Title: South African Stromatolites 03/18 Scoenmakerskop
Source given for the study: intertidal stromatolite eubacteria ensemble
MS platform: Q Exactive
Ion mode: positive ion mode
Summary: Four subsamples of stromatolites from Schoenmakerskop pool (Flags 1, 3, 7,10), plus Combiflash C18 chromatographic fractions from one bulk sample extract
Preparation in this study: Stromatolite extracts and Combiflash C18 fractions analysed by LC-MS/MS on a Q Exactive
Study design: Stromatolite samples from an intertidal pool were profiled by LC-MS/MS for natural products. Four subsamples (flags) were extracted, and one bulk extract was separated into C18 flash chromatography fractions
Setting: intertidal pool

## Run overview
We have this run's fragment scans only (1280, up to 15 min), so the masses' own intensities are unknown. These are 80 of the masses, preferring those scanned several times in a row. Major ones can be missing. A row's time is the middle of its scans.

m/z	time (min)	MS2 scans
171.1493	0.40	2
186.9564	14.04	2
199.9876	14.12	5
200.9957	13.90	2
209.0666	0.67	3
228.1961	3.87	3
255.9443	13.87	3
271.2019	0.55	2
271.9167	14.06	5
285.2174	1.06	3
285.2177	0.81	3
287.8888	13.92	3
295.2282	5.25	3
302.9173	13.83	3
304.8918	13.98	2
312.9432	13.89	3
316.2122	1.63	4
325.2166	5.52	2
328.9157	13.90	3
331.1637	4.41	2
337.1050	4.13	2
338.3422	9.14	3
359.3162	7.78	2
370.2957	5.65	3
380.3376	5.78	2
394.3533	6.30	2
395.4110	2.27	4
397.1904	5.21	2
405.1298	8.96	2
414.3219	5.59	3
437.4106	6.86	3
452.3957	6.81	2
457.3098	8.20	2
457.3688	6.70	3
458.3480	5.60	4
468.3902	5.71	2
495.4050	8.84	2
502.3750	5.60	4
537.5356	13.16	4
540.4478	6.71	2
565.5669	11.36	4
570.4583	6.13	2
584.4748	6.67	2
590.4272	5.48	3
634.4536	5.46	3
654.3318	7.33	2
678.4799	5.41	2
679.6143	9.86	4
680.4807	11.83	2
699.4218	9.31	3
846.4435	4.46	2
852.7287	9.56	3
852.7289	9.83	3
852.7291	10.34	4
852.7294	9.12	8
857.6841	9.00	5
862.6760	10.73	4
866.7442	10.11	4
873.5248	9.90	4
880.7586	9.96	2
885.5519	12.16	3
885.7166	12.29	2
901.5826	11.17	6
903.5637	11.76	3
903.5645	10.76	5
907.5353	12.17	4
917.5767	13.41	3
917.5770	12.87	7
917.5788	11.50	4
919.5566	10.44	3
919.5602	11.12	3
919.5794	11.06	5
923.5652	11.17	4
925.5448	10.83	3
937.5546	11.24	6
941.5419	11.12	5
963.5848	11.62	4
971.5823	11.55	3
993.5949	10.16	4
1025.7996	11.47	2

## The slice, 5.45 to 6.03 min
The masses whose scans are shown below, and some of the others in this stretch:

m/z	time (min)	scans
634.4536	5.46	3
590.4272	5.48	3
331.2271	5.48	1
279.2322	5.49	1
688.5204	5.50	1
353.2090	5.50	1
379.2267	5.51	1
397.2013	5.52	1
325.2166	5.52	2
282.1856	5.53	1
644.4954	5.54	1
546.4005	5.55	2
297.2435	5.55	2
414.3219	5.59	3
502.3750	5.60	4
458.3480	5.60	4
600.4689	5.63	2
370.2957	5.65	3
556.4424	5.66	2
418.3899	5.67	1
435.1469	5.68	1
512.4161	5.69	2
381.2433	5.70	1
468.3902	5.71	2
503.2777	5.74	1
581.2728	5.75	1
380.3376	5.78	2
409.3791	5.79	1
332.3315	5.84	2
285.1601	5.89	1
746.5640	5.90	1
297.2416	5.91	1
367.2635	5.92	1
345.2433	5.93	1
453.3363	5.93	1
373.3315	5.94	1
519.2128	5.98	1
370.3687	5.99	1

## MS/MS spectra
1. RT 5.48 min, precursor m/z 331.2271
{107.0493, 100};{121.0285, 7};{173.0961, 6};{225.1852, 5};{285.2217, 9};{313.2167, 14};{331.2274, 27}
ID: The ion is C21H31O3+.
Peak formulas, by exact mass: 107.0493 C7H7O+ | 121.0285 C7H5O2+ | 173.0961 C12H13O+ | 225.1852 C14H25O2+ | 285.2217 C20H29O+ (CH2O2 lost) | 313.2167 C21H29O2+ (H2O lost) | 331.2274 C21H31O3+ (precursor)

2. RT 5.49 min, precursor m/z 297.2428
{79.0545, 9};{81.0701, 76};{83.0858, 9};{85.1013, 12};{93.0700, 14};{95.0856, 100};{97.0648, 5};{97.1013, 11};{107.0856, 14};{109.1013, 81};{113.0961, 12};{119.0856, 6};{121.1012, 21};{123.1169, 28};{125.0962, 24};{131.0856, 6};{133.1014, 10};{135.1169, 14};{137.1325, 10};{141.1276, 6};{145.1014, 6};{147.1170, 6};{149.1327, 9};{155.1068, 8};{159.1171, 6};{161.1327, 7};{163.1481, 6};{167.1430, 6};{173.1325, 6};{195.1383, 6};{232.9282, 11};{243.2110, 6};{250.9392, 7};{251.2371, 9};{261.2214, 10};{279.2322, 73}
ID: The ion is C18H33O3+.
Peak formulas, by exact mass: 79.0545 C6H7+ | 81.0701 C6H9+ | 83.0858 C6H11+ | 85.1013 C6H13+ | 93.0700 C7H9+ | 95.0856 C7H11+ | 97.0648 C6H9O+ | 97.1013 C7H13+ | 107.0856 C8H11+ | 109.1013 C8H13+ | 113.0961 C7H13O+ | 119.0856 C9H11+ | 121.1012 C9H13+ | 123.1169 C9H15+ | 125.0962 C8H13O+ | 131.0856 C10H11+ | 133.1014 C10H13+ | 135.1169 C10H15+ | 137.1325 C10H17+ | 141.1276 C9H17O+ | 145.1014 C11H13+ | 147.1170 C11H15+ | 149.1327 C11H17+ | 155.1068 C9H15O2+ | 159.1171 C12H15+ | 161.1327 C12H17+ | 163.1481 C12H19+ | 167.1430 C11H19O+ | 195.1383 C12H19O2+ | 243.2110 C18H27+ (3 H2O lost) | 251.2371 C17H31O+ (CH2O2 lost) | 261.2214 C18H29O+ (2 H2O lost) | 279.2322 C18H31O2+ (H2O lost)

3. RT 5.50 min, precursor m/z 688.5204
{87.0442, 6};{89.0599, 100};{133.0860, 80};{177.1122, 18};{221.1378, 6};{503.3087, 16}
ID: Likely formula C34H70O12 ([M+NH4]+, ion C34H74NO12+). Likely class: Organooxygen compounds.
Peak formulas, by exact mass: 87.0442 C4H7O2+ | 89.0599 C4H9O2+ | 133.0860 C6H13O3+ | 177.1122 C8H17O4+ | 221.1378 C10H21O5+
Candidates for C34H70O12 [M+NH4]+, with the chance of each: CCCCCCCCCCCCOCCOCCOCCOCCOCCOCCOCCOCCOCCOCCOCCO: 0.36 | CCCCCCCCCCC(C)OCCOCCOCCOCCOCCOCCOCCOCCOCCOCCOCCO (in silico): 0.04 | other: 0.60

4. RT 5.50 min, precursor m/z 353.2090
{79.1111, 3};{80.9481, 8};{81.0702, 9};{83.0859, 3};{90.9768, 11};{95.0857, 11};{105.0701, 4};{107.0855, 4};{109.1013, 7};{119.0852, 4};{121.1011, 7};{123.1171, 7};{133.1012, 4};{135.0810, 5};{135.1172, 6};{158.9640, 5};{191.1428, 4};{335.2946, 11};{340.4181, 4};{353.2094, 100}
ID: Ion formula probably C21H30NaO3+.
Peak formulas, by exact mass: 81.0702 C6H9+ | 83.0859 C6H11+ | 95.0857 C7H11+ | 105.0701 C8H9+ | 107.0855 C8H11+ | 109.1013 C8H13+ | 119.0852 C9H11+ | 121.1011 C9H13+ | 123.1171 C9H15+ | 133.1012 C10H13+ | 135.0810 C9H11O+ | 135.1172 C10H15+ | 191.1428 C13H19O+ | 353.2094 C21H30NaO3+ (precursor)
Candidates for C21H30O3 [M+Na]+, with the chance of each: 11-Hydroxy-THC, CCCCCc1cc(O)c2c(c1)OC(C)(C)C1CCC(CO)=CC21: 0.11 | 8-Hydroxy-delta-9-THC, CCCCCc1cc(O)c2c(c1)OC(C)(C)C1CC(O)C(C)=CC21: 0.04 | other: 0.85

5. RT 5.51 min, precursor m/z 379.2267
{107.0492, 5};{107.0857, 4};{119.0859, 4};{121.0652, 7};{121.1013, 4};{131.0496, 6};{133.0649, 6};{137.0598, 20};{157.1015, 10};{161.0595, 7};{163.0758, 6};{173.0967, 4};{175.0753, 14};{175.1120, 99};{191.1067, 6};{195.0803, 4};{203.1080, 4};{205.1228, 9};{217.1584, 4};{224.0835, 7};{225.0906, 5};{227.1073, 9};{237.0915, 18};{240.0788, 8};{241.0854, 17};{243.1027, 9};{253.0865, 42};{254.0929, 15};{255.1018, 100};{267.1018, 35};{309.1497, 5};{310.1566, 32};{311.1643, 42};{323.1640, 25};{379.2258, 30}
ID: Ion formula probably C25H31O3+.
Peak formulas, by exact mass: 107.0492 C7H7O+ | 107.0857 C8H11+ | 119.0859 C9H11+ | 121.0652 C8H9O+ | 121.1013 C9H13+ | 131.0496 C9H7O+ | 133.0649 C9H9O+ | 137.0598 C8H9O2+ | 157.1015 C12H13+ | 161.0595 C10H9O2+ | 163.0758 C10H11O2+ | 173.0967 C12H13O+ | 175.0753 C11H11O2+ | 175.1120 C12H15O+ | 191.1067 C12H15O2+ | 195.0803 C14H11O+ | 205.1228 C13H17O2+ | 217.1584 C15H21O+ | 225.0906 C15H13O2+ | 227.1073 C15H15O2+ | 237.0915 C16H13O2+ | 241.0854 C15H13O3+ | 243.1027 C15H15O3+ | 253.0865 C16H13O3+ | 255.1018 C16H15O3+ | 267.1018 C17H15O3+ | 309.1497 C20H21O3+ (C5H10 lost) | 310.1566 C20H22O3+• | 311.1643 C20H23O3+ (C5H8 lost) | 323.1640 C21H23O3+ (C4H8 lost) | 379.2258 C25H31O3+ (precursor)

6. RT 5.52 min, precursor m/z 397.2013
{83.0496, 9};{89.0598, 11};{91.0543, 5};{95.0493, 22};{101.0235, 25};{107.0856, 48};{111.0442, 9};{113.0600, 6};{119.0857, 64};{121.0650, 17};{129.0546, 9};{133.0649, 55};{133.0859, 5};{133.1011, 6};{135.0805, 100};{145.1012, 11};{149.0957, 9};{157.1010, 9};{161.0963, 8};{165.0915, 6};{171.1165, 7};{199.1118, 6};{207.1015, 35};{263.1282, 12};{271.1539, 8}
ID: The ion is C24H29O5+.
Peak formulas, by exact mass: 83.0496 C5H7O+ | 91.0543 C7H7+ | 95.0493 C6H7O+ | 101.0235 C4H5O3+ | 107.0856 C8H11+ | 111.0442 C6H7O2+ | 113.0600 C6H9O2+ | 119.0857 C9H11+ | 121.0650 C8H9O+ | 129.0546 C6H9O3+ | 133.0649 C9H9O+ | 133.1011 C10H13+ | 135.0805 C9H11O+ | 145.1012 C11H13+ | 149.0957 C10H13O+ | 157.1010 C12H13+ | 161.0963 C11H13O+ | 165.0915 C10H13O2+ | 171.1165 C13H15+ | 199.1118 C14H15O+ | 207.1015 C12H15O3+ | 263.1282 C15H19O4+ | 271.1539 C14H23O5+

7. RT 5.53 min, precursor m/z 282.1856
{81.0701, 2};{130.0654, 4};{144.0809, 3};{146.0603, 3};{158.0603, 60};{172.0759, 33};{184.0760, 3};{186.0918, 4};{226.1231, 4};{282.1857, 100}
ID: Likely formula C19H23NO ([M+H]+, ion C19H24NO+).
Peak formulas, by exact mass: 81.0701 C6H9+ | 130.0654 C9H8N+ | 144.0809 C10H10N+ | 146.0603 C9H8NO+ | 158.0603 C10H8NO+ | 172.0759 C11H10NO+ | 184.0760 C12H10NO+ (C7H14 lost) | 186.0918 C12H12NO+ (C7H12 lost) | 226.1231 C15H16NO+ (C4H8 lost) | 282.1857 C19H24NO+ (precursor)

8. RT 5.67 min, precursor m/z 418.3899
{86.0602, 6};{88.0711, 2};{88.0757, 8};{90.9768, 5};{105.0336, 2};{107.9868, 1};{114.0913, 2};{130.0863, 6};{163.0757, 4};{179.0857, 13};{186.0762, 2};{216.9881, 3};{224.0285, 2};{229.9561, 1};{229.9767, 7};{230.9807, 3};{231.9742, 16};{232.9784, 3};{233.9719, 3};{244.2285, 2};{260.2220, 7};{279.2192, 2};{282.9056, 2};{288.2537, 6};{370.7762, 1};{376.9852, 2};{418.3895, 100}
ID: Low-mass fragments fit 130.0863 C6H12NO2+, 114.0913 C6H12NO+, 88.0757 C4H10NO+, 86.0602 C4H8NO+. No confident formula. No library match.

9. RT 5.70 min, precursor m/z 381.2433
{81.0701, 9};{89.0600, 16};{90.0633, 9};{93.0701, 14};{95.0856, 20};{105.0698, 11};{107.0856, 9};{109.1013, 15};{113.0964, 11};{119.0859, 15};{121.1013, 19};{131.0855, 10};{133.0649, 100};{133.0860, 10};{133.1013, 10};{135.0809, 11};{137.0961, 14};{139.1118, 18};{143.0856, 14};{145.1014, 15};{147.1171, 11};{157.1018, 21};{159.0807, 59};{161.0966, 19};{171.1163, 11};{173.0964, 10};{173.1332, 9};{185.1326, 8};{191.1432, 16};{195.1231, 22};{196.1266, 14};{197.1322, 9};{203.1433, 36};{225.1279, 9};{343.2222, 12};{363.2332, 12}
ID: Ion formula probably C25H33O3+. Likely class: Prenol lipids.
Peak formulas, by exact mass: 81.0701 C6H9+ | 93.0701 C7H9+ | 95.0856 C7H11+ | 105.0698 C8H9+ | 107.0856 C8H11+ | 109.1013 C8H13+ | 113.0964 C7H13O+ | 119.0859 C9H11+ | 121.1013 C9H13+ | 131.0855 C10H11+ | 133.0649 C9H9O+ | 133.1013 C10H13+ | 135.0809 C9H11O+ | 137.0961 C9H13O+ | 139.1118 C9H15O+ | 143.0856 C11H11+ | 145.1014 C11H13+ | 147.1171 C11H15+ | 157.1018 C12H13+ | 159.0807 C11H11O+ | 161.0966 C11H13O+ | 171.1163 C13H15+ | 173.0964 C12H13O+ | 173.1332 C13H17+ | 185.1326 C14H17+ | 191.1432 C13H19O+ | 197.1322 C15H17+ | 203.1433 C14H19O+ | 225.1279 C16H17O+ | 363.2332 C25H31O2+ (H2O lost)

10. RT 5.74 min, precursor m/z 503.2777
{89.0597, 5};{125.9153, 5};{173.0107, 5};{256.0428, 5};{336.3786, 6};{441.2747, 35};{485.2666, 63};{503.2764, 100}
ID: Precursor loses H2O to 485.2666. Low-mass fragments fit 89.0597 C4H9O2+. No confident formula. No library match.

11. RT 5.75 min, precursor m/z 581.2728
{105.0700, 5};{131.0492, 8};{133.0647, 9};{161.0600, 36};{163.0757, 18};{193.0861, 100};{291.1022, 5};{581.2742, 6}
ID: [M+Na]+ of C31H42O9; best candidate, uncertain: COc1cc(C(OC)C(COC(=O)CC(C)C)Oc2ccc(C=CCOC(=O)CC(C)C)cc2OC)ccc1O. Likely class: Phenols.
Peak formulas, by exact mass: 105.0700 C8H9+ | 131.0492 C9H7O+ | 133.0647 C9H9O+ | 161.0600 C10H9O2+ | 163.0757 C10H11O2+ | 193.0861 C11H13O3+ | 291.1022 C19H15O3+ | 581.2742 C31H42NaO9+ (precursor)
Candidates for C31H42O9 [M+Na]+, with the chance of each: COc1cc(C(OC)C(COC(=O)CC(C)C)Oc2ccc(C=CCOC(=O)CC(C)C)cc2OC)ccc1O: 0.53 | other: 0.47

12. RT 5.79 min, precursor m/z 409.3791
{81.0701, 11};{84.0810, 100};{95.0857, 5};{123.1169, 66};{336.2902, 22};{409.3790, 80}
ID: Precursor ion composition C25H49N2O2+; no structure assigned.
Peak formulas, by exact mass: 81.0701 C6H9+ | 84.0810 C5H10N+ | 95.0857 C7H11+ | 123.1169 C9H15+ | 336.2902 C21H38NO2+ (C4H11N lost) | 409.3790 C25H49N2O2+ (precursor)

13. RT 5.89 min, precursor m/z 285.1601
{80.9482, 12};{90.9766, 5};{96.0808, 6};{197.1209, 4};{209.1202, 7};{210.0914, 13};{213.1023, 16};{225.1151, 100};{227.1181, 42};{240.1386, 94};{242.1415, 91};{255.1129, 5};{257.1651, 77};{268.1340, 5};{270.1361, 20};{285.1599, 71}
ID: Likely formula C17H20N2O2 ([M+H]+, ion C17H21N2O2+).
Peak formulas, by exact mass: 96.0808 C6H10N+ | 210.0914 C14H12NO+ (C3H9NO lost) | 213.1023 C13H13N2O+ (C4H8O lost) | 225.1151 C15H15NO+• | 227.1181 C14H15N2O+ (C3H6O lost) | 240.1386 C16H18NO+ (CH3NO lost) | 242.1415 C15H18N2O+• | 255.1129 C15H15N2O2+ (C2H6 lost) | 257.1651 C16H21N2O+ (CO lost) | 268.1340 C17H18NO2+ (NH3 lost) | 270.1361 C16H18N2O2+• | 285.1599 C17H21N2O2+ (precursor)

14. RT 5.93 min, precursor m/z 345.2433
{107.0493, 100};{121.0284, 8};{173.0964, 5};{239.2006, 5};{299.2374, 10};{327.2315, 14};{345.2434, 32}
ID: The ion is C22H33O3+.
Peak formulas, by exact mass: 107.0493 C7H7O+ | 121.0284 C7H5O2+ | 173.0964 C12H13O+ | 239.2006 C15H27O2+ | 299.2374 C21H31O+ (CH2O2 lost) | 327.2315 C22H31O2+ (H2O lost) | 345.2434 C22H33O3+ (precursor)

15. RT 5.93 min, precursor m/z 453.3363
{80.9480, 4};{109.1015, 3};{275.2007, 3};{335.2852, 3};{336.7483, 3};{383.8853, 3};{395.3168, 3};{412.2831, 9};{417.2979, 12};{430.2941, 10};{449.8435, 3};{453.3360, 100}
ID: Ion formula probably C30H45O3+. This scan alone may not settle the call.

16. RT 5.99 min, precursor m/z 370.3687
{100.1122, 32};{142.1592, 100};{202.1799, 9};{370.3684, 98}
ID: Likely formula C23H47NO2 ([M+H]+, ion C23H48NO2+). Likely class: Fatty Acyls.
Peak formulas, by exact mass: 100.1122 C6H14N+ | 142.1592 C9H20N+ | 202.1799 C11H24NO2+ | 370.3684 C23H48NO2+ (precursor)
Candidates for C23H47NO2 [M+H]+, with the chance of each: CCCCCCCCCCCCOC(=O)CCN(CCCC)CCCC (in silico): 0.15 | other: 0.85

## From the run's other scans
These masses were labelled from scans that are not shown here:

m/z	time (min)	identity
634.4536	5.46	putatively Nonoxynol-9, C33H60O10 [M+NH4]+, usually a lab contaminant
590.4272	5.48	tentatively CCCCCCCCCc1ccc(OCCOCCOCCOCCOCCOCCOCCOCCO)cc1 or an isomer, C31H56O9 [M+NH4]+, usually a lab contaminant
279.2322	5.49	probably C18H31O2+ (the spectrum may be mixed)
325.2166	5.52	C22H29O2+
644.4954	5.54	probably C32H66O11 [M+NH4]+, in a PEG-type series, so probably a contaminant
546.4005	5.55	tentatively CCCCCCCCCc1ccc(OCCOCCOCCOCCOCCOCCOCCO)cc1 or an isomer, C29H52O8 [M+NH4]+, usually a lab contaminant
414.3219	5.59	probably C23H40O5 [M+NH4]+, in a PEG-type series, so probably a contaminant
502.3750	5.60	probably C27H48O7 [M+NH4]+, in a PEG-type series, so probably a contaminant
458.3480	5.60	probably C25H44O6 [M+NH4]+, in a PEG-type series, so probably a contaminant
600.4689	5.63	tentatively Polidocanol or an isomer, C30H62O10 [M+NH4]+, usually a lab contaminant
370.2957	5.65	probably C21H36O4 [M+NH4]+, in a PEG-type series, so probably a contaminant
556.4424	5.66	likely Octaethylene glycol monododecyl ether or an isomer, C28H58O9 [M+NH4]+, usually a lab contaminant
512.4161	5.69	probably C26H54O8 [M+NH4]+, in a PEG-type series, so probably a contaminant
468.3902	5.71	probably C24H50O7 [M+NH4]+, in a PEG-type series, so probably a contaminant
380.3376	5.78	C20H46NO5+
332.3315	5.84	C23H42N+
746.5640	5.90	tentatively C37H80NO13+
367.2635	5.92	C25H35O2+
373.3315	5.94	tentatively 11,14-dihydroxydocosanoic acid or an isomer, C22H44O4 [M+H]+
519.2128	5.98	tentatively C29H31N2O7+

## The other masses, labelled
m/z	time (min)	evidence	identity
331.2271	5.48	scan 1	C21H31O3+
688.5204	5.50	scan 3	probably C34H70O12 [M+NH4]+, in a PEG-type series, so probably a contaminant
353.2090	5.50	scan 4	tentatively C21H30NaO3+
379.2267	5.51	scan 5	tentatively C25H31O3+
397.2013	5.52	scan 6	C24H29O5+
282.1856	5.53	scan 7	probably C19H23NO [M+H]+
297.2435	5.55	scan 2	C18H33O3+
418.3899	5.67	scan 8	unassigned
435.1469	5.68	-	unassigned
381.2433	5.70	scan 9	tentatively C25H33O3+
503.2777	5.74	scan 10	unassigned
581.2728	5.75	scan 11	tentatively COc1cc(C(OC)C(COC(=O)CC(C)C)Oc2ccc(C=CCOC(=O)CC(C)C)cc2OC)ccc1O, C31H42O9 [M+Na]+
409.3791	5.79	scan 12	C25H49N2O2+
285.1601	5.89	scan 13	probably C17H20N2O2 [M+H]+
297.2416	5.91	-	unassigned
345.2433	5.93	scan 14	C22H33O3+
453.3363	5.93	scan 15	tentatively C30H45O3+
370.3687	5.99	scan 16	probably C23H47NO2 [M+H]+